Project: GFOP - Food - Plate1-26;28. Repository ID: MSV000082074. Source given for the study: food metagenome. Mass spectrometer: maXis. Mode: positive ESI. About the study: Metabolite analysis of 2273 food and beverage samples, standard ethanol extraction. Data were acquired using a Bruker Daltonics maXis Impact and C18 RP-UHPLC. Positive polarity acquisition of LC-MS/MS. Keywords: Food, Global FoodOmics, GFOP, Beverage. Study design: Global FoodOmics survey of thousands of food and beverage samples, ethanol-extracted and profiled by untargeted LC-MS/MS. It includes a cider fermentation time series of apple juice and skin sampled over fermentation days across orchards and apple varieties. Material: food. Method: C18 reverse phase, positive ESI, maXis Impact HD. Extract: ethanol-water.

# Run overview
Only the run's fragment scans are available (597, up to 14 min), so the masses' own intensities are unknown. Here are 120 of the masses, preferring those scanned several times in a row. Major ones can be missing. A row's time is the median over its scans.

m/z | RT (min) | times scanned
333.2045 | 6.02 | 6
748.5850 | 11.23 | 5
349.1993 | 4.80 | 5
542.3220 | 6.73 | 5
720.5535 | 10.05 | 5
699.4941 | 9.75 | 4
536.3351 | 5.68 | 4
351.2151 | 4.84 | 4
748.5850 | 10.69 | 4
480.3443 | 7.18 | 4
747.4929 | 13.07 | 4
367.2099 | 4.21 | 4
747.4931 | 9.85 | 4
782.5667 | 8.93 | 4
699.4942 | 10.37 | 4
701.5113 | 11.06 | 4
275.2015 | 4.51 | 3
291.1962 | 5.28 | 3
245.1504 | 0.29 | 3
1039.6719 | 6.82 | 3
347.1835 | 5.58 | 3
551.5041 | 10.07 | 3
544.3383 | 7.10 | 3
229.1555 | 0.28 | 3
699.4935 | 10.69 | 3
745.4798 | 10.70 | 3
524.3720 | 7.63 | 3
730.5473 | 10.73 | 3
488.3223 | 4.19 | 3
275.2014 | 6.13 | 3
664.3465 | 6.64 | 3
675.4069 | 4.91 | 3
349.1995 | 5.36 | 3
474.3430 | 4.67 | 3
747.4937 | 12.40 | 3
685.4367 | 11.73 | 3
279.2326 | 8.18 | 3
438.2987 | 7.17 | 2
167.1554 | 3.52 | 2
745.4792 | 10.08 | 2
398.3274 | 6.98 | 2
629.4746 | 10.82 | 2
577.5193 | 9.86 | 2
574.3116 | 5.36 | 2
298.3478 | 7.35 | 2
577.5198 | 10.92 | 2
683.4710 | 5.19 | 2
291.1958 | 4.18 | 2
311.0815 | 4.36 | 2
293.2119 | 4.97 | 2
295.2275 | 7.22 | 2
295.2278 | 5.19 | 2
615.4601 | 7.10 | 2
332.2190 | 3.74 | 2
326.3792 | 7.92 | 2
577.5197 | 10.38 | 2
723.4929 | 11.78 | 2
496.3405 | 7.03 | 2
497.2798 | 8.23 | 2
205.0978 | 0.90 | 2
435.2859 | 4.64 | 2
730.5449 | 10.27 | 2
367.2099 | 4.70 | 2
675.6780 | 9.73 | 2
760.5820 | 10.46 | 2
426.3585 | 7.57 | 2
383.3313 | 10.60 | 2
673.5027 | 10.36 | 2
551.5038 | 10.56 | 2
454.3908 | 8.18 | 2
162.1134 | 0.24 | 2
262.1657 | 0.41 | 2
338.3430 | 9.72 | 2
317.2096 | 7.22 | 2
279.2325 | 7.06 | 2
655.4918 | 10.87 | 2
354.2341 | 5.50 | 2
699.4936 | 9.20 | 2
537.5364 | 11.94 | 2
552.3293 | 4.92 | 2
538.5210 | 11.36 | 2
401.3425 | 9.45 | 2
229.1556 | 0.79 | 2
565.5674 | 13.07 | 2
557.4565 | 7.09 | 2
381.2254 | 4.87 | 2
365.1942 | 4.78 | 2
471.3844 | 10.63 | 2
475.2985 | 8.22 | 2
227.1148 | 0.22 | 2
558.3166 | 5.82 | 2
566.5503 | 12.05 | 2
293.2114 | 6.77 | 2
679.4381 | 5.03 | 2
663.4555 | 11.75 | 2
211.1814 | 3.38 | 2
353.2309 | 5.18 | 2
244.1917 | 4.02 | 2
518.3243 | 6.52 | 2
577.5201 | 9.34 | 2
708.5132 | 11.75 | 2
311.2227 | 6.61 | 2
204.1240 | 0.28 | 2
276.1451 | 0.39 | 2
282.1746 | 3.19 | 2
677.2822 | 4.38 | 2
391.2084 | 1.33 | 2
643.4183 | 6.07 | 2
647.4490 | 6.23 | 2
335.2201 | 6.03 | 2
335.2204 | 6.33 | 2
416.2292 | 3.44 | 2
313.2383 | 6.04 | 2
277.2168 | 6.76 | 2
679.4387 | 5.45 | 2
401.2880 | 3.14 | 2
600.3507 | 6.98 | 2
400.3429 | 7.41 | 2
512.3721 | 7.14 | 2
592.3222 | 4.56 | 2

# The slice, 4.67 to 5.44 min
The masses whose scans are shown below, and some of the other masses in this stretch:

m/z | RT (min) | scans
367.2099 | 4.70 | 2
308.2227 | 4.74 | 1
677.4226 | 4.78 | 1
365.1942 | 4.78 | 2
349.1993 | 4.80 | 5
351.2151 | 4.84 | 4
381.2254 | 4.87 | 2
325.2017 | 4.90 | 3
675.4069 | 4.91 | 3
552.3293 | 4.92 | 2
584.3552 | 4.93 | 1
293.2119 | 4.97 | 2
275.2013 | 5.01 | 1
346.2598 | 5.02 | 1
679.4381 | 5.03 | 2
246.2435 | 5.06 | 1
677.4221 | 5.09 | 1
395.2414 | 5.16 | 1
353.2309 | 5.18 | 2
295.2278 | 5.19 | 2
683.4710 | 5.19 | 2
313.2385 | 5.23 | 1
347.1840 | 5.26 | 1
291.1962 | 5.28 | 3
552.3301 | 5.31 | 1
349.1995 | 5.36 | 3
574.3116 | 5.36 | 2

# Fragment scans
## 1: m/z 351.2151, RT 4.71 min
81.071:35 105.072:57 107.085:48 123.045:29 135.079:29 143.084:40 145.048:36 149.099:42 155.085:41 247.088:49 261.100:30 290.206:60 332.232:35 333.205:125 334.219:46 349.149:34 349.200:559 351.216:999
Ion formula probably C18H32NaO5+.

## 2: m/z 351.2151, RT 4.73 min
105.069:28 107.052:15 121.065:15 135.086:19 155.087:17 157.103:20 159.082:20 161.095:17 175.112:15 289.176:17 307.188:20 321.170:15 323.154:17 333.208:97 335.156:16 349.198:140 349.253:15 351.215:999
Ion formula probably C18H32NaO5+. A better scan would help confirm this.

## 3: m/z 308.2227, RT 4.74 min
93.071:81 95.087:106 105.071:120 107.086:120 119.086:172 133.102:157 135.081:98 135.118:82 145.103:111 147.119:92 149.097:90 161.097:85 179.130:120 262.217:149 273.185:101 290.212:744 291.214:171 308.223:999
Ion C18H30NO3+, likely [M+H]+ of C18H29NO3; structure open.
Assigned peaks: 93.071: C7H9+; 95.087: C7H11+; 105.071: C8H9+; 107.086: C8H11+; 119.086: C9H11+ (loss of C9H19NO3); 133.102: C10H13+ (loss of C8H17NO3); 135.081: C9H11O+ (loss of C9H19NO2); 135.118: C10H15+ (loss of C8H15NO3); 145.103: C11H13+ (loss of C7H17NO3); 147.119: C11H15+ (loss of C7H15NO3); 149.097: C10H13O+ (loss of C8H17NO2); 161.097: C11H13O+ (loss of C7H17NO2); 262.217: C17H28NO+ (loss of CH2O2); 273.185: C18H25O2+ (loss of H2O + NH3); 290.212: C18H28NO2+ (loss of H2O); 308.223: C18H30NO3+ (precursor)

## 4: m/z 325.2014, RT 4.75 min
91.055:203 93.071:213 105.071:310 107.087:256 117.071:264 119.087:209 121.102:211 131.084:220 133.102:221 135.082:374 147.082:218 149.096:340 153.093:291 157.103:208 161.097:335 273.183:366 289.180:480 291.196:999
Ion formula probably C18H29O5+.

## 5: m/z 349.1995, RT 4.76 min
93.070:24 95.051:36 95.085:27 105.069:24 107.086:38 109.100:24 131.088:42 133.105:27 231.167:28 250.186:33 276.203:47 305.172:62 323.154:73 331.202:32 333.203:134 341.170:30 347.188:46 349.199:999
Ion formula probably C18H30NaO5+. A better scan would help confirm this.

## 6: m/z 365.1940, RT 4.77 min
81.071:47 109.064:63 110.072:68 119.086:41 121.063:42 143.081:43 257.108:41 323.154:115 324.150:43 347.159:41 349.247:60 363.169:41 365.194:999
Ion formula probably C18H30NaO6+. A better scan would help confirm this.

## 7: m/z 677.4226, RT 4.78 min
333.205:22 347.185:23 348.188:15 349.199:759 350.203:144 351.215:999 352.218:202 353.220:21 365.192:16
Ion formula probably C32H58N6NaO8+. This ion alone may not settle the call.

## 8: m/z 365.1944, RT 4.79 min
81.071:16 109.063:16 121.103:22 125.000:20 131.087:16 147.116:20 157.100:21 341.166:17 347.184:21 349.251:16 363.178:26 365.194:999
Ion formula probably C18H30NaO6+.
Ranked candidates for C18H30O6 [M+Na]+: 2,3-Dinor-TXB2 (LMFA03030003), CCCCCC(O)C=CC1OC(O)CC(O)C1CC=CCC(=O)O (0.16); not listed (0.84)
Assigned peaks: 81.071: C6H9+; 109.063: C5H10NaO+; 121.103: C9H13+; 131.087: C10H11+; 347.184: C18H28NaO5+ (loss of H2O); 365.194: C18H30NaO6+ (precursor)

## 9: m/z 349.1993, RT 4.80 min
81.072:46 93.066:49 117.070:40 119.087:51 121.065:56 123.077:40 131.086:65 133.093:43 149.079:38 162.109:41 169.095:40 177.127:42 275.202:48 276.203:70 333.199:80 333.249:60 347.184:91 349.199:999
Ion formula probably C18H30NaO5+. A better scan would help confirm this.

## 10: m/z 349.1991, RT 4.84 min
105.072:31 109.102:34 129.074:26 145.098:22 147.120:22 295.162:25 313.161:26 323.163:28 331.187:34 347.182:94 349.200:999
Ion formula probably C18H30NaO5+. A better scan would help confirm this.

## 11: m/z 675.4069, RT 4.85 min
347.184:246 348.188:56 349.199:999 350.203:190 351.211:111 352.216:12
Ion formula probably C36H60NaO10+.
Assigned peaks: 347.184: C18H28NaO5+; 349.199: C27H25+

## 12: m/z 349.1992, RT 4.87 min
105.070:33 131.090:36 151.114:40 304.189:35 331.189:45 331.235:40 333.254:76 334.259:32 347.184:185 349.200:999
Ion formula probably C18H30NaO5+.

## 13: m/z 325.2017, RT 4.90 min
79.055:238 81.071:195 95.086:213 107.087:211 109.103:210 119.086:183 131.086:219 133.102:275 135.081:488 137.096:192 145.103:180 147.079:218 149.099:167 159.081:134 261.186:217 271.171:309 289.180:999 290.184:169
Ion formula C18H29O5+; adduct and structure open.
Assigned peaks: 79.055: C6H7+; 95.086: C7H11+; 107.087: C8H11+; 119.086: C9H11+; 131.086: C10H11+ (loss of C8H18O5); 133.102: C10H13+ (loss of C8H16O5); 135.081: C9H11O+ (loss of C9H18O4); 159.081: C11H11O+; 261.186: C17H25O2+ (loss of CH2O2 + H2O); 271.171: C18H23O2+ (loss of 3 H2O); 289.180: C18H25O3+ (loss of 2 H2O)

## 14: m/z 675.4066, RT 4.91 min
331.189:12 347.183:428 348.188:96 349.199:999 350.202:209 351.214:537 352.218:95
Ion formula probably C36H60NaO10+.
Assigned peaks: 347.183: C18H28NaO5+; 349.199: C18H30NaO5+; 351.214: C27H27+

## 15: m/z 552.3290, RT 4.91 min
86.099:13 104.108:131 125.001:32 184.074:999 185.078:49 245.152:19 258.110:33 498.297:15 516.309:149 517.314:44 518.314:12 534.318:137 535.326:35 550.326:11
Tentatively the lipid LPC 18:2;O2 (C26H50NO9P, [M+H]+).
Assigned peaks: 104.108: C5H14NO+; 184.074: C5H15NO4P+; 516.309: C26H47NO7P+ (loss of 2 H2O)

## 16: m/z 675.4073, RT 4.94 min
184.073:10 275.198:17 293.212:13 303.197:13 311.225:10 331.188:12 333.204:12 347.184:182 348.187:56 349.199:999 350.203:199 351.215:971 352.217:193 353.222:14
Ion formula probably C36H60NaO10+.
Assigned peaks: 347.184: C18H28NaO5+; 349.199: C27H25+

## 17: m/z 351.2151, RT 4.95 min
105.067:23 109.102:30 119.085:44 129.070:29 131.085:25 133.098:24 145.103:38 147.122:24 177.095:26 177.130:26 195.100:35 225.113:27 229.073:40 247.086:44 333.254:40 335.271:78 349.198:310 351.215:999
Ion formula probably C18H32NaO5+. This spectrum alone may not be enough to confirm it.

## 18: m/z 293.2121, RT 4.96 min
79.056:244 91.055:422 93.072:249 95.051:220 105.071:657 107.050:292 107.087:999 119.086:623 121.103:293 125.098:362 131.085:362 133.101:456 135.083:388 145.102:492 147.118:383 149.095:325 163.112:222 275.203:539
Ion formula C18H29O3+; adduct and structure open. Likely class: Fatty Acyls. A better scan would help confirm this.
Assigned peaks: 91.055: C7H7+; 105.071: C8H9+ (loss of C10H20O3); 107.050: C7H7O+ (loss of C11H22O2); 107.087: C8H11+ (loss of C10H18O3); 119.086: C9H11+ (loss of C9H18O3); 121.103: C9H13+ (loss of C9H16O3); 131.085: C10H11+ (loss of C8H18O3); 133.101: C10H13+ (loss of C8H16O3); 145.102: C11H13+ (loss of C7H16O3); 147.118: C11H15+ (loss of C7H14O3); 163.112: C11H15O+ (loss of C7H14O2); 275.203: C18H27O2+ (loss of H2O)

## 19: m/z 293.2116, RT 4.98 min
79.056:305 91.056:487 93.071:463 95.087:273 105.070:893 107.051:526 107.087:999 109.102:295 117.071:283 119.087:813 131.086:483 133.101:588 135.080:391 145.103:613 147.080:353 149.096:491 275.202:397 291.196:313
Ion formula C18H29O3+; adduct and structure open.
Assigned peaks: 93.071: C7H9+; 95.087: C7H11+ (loss of C11H18O3); 105.070: C8H9+ (loss of C10H20O3); 107.051: C7H7O+ (loss of C11H22O2); 107.087: C8H11+ (loss of C10H18O3); 109.102: C8H13+ (loss of C10H16O3); 117.071: C9H9+ (loss of C9H20O3); 119.087: C9H11+ (loss of C9H18O3); 131.086: C10H11+ (loss of C8H18O3); 145.103: C11H13+ (loss of C7H16O3); 149.096: C10H13O+ (loss of C8H16O2); 275.202: C18H27O2+ (loss of H2O)

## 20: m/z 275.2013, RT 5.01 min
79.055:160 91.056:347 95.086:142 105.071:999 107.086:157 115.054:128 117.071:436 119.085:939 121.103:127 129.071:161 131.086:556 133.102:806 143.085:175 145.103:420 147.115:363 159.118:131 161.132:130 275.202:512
Ion formula C18H27O2+; adduct and structure open.
Assigned peaks: 79.055: C6H7+ (loss of C12H20O2); 95.086: C7H11+ (loss of C11H16O2); 105.071: C8H9+ (loss of C10H18O2); 107.086: C8H11+ (loss of C10H16O2); 115.054: C9H7+ (loss of C9H20O2); 117.071: C9H9+ (loss of C9H18O2); 119.085: C9H11+ (loss of C9H16O2); 121.103: C9H13+ (loss of C9H14O2); 129.071: C10H9+ (loss of C8H18O2); 131.086: C10H11+ (loss of C8H16O2); 133.102: C10H13+ (loss of C8H14O2); 143.085: C11H11+ (loss of C7H16O2); 145.103: C11H13+ (loss of C7H14O2); 159.118: C12H15+ (loss of C6H12O2); 275.202: C18H27O2+ (precursor)

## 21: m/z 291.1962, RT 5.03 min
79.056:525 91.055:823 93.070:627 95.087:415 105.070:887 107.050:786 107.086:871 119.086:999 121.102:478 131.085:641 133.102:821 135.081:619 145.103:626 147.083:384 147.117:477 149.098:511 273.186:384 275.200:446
Ion formula C18H27O3+; adduct and structure open.
Assigned peaks: 91.055: C7H7+; 93.070: C7H9+ (loss of C11H18O3); 95.087: C7H11+ (loss of C11H16O3); 105.070: C8H9+ (loss of C10H18O3); 107.050: C7H7O+ (loss of C11H20O2); 107.086: C8H11+ (loss of C10H16O3); 119.086: C9H11+ (loss of C9H16O3); 121.102: C9H13+ (loss of C9H14O3); 133.102: C10H13+ (loss of C8H14O3); 135.081: C9H11O+ (loss of C9H16O2); 145.103: C11H13+ (loss of C7H14O3); 147.117: C11H15+ (loss of C7H12O3); 149.098: C10H13O+ (loss of C8H14O2); 273.186: C18H25O2+ (loss of H2O)

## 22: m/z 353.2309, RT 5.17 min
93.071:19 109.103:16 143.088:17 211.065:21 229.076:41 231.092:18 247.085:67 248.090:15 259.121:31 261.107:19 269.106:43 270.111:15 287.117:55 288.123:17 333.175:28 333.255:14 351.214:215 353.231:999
Ion formula probably C18H34NaO5+.

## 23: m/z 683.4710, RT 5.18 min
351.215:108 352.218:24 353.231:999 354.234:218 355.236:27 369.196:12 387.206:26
Ion formula probably C36H68NaO10+.
Assigned peaks: 351.215: C18H32NaO5+; 353.231: C18H34NaO5+

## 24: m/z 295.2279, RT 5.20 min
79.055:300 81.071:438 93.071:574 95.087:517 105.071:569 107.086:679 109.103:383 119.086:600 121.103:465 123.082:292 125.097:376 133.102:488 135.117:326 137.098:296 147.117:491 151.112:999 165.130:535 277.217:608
Ion C18H31O3+, likely [M+H]+ of C18H30O3; structure open.
Assigned peaks: 79.055: C6H7+; 93.071: C7H9+; 105.071: C8H9+ (loss of C10H22O3); 107.086: C8H11+ (loss of C10H20O3); 109.103: C8H13+ (loss of C10H18O3); 119.086: C9H11+ (loss of C9H20O3); 123.082: C8H11O+ (loss of C10H20O2); 125.097: C8H13O+ (loss of C10H18O2); 133.102: C10H13+ (loss of C8H18O3); 135.117: C10H15+ (loss of C8H16O3); 137.098: C9H13O+ (loss of C9H18O2); 147.117: C11H15+ (loss of C7H16O3); 151.112: C10H15O+ (loss of C8H16O2); 277.217: C18H29O2+ (loss of H2O)

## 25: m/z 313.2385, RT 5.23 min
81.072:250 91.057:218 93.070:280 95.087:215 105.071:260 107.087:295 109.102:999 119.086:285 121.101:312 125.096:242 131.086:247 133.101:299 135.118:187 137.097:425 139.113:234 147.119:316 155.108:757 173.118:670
Ion formula C18H33O4+; adduct and structure open.
Assigned peaks: 93.070: C7H9+; 105.071: C8H9+; 107.087: C8H11+; 109.102: C8H13+; 119.086: C9H11+; 125.096: C8H13O+ (loss of C10H20O3); 131.086: C10H11+; 135.118: C10H15+ (loss of C8H18O4); 137.097: C9H13O+ (loss of C9H20O3); 139.113: C9H15O+ (loss of C9H18O3); 155.108: C9H15O2+ (loss of C9H18O2); 173.118: C9H17O3+ (loss of C9H16O)

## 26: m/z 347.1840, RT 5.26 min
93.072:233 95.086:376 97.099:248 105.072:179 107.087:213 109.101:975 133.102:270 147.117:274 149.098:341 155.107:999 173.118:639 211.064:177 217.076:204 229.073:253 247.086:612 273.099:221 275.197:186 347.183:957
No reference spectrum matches. No confident formula. Fragments with one fitting formula: 147.117 C11H15+, 133.102 C10H13+, 109.101 C8H13+, 95.086 C7H11+.

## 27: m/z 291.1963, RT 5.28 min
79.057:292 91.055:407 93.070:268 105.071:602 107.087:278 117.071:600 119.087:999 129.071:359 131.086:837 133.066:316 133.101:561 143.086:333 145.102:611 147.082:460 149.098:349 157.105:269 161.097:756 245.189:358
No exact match. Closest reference: Quadrone, CC1(C)CC23C4COC(=O)C2CCC1C3CC4=O ([M+H]+ 249.1485), shifted by +42.0470 (+C3H6). (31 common, 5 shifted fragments) So [M+H]+ of C18H26O3. Treat the relationship as a lead only.
Assigned peaks: 91.055: C7H7+; 93.070: C7H9+ (loss of C11H18O3); 105.071: C8H9+ (loss of C10H18O3); 117.071: C9H9+ (loss of C9H18O3); 119.087: C9H11+ (loss of C9H16O3); 129.071: C10H9+ (loss of C8H18O3); 131.086: C10H11+ (loss of C8H16O3); 133.066: C9H9O+ (loss of C9H18O2); 133.101: C10H13+ (loss of C8H14O3); 143.086: C11H11+ (loss of C7H16O3); 145.102: C11H13+ (loss of C7H14O3); 147.082: C10H11O+ (loss of C8H16O2); 161.097: C11H13O+ (loss of C7H14O2)

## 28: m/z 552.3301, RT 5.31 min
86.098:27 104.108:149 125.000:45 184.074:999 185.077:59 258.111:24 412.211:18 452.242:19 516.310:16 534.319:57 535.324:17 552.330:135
Tentatively the lipid LPC 18:2;O2 (C26H50NO9P, [M+H]+).
Assigned peaks: 104.108: C5H14NO+; 125.000: C2H6O4P+; 184.074: C5H15NO4P+; 552.330: C26H51NO9P+ (precursor)

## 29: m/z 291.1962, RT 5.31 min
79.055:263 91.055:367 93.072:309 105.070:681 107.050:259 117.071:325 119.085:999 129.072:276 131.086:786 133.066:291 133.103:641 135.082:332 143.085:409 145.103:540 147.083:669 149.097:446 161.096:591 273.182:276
Ion formula C18H27O3+; adduct and structure open.
Ranked candidates for C18H26O3 [M+H]+: CCC=CC=C1C(=O)C=CC1CCCCCCCC(=O)O (0.22); not listed (0.78)
Assigned peaks: 79.055: C6H7+; 91.055: C7H7+; 105.070: C8H9+ (loss of C10H18O3); 107.050: C7H7O+ (loss of C11H20O2); 117.071: C9H9+ (loss of C9H18O3); 119.085: C9H11+ (loss of C9H16O3); 131.086: C10H11+ (loss of C8H16O3); 133.066: C9H9O+ (loss of C9H18O2); 145.103: C11H13+ (loss of C7H14O3); 149.097: C10H13O+ (loss of C8H14O2)

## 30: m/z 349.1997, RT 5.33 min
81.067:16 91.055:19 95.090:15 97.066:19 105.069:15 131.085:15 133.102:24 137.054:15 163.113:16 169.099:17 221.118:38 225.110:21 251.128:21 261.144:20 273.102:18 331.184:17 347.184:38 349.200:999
Ion formula probably C18H30NaO5+.
Assigned peaks: 91.055: C7H7+; 97.066: C6H9O+; 131.085: C10H11+; 133.102: C10H13+; 163.113: C11H15O+ (loss of C7H15NaO4); 221.118: C13H17O3+; 225.110: C10H18NaO4+ (loss of C8H12O); 251.128: C12H20NaO4+ (loss of C6H10O); 349.200: C18H30NaO5+ (precursor)

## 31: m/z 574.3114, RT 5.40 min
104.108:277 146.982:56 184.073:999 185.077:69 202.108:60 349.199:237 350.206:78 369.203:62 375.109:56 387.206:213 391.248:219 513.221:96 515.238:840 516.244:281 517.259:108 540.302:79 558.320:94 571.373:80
Comes out with scan 28, and the two masses fit one molecule, C26H50NO9P, as [M+H]+ there and [M+Na]+ here. That would make the ion C26H50NNaO9P+.
Assigned peaks: 104.108: C5H14NO+; 146.982: C2H5NaO4P+; 202.108: C9H16NO4+; 349.199: C18H30NaO5+; 391.248: C21H36NaO5+ (loss of C5H14NO4P)

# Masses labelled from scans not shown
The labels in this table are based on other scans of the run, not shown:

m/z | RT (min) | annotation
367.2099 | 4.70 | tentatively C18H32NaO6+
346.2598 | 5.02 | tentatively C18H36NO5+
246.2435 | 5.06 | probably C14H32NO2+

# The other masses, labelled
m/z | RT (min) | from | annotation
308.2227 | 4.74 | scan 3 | probably C18H29NO3 [M+H]+
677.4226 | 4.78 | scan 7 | tentatively C32H58N6NaO8+
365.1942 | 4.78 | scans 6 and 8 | tentatively C18H30NaO6+
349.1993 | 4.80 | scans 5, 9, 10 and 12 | tentatively C18H30NaO5+
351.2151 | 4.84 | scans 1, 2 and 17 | tentatively C18H32NaO5+
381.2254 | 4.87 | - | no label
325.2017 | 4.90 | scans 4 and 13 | tentatively C18H29O5+
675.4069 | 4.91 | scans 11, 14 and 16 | tentatively C36H60NaO10+
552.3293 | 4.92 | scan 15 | tentatively LPC 18:2;O2, C26H50NO9P [M+H]+
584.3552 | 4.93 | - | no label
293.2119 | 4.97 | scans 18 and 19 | probably C18H29O3+
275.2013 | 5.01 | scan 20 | C18H27O2+
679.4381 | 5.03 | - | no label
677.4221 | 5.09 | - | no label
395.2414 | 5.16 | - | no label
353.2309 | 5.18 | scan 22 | tentatively C18H34NaO5+
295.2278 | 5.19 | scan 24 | probably C18H30O3 [M+H]+
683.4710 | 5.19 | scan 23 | tentatively C36H68NaO10+
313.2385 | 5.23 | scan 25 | C18H33O4+
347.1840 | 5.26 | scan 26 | no label
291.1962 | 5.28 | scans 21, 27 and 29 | probably C18H26O3 [M+H]+
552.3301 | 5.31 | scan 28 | tentatively LPC 18:2;O2, C26H50NO9P [M+H]+
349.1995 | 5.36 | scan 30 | tentatively C18H30NaO5+
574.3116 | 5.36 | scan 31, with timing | probably [M+Na]+ of the molecule that gives 552.3301 (tentatively LPC 18:2;O2)

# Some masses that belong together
- At 5.31 min, 2 masses probably come from one molecule, tentatively LPC 18:2;O2 (C26H50NO9P): 552.3301 [M+H]+ and 574.3116 [M+Na]+.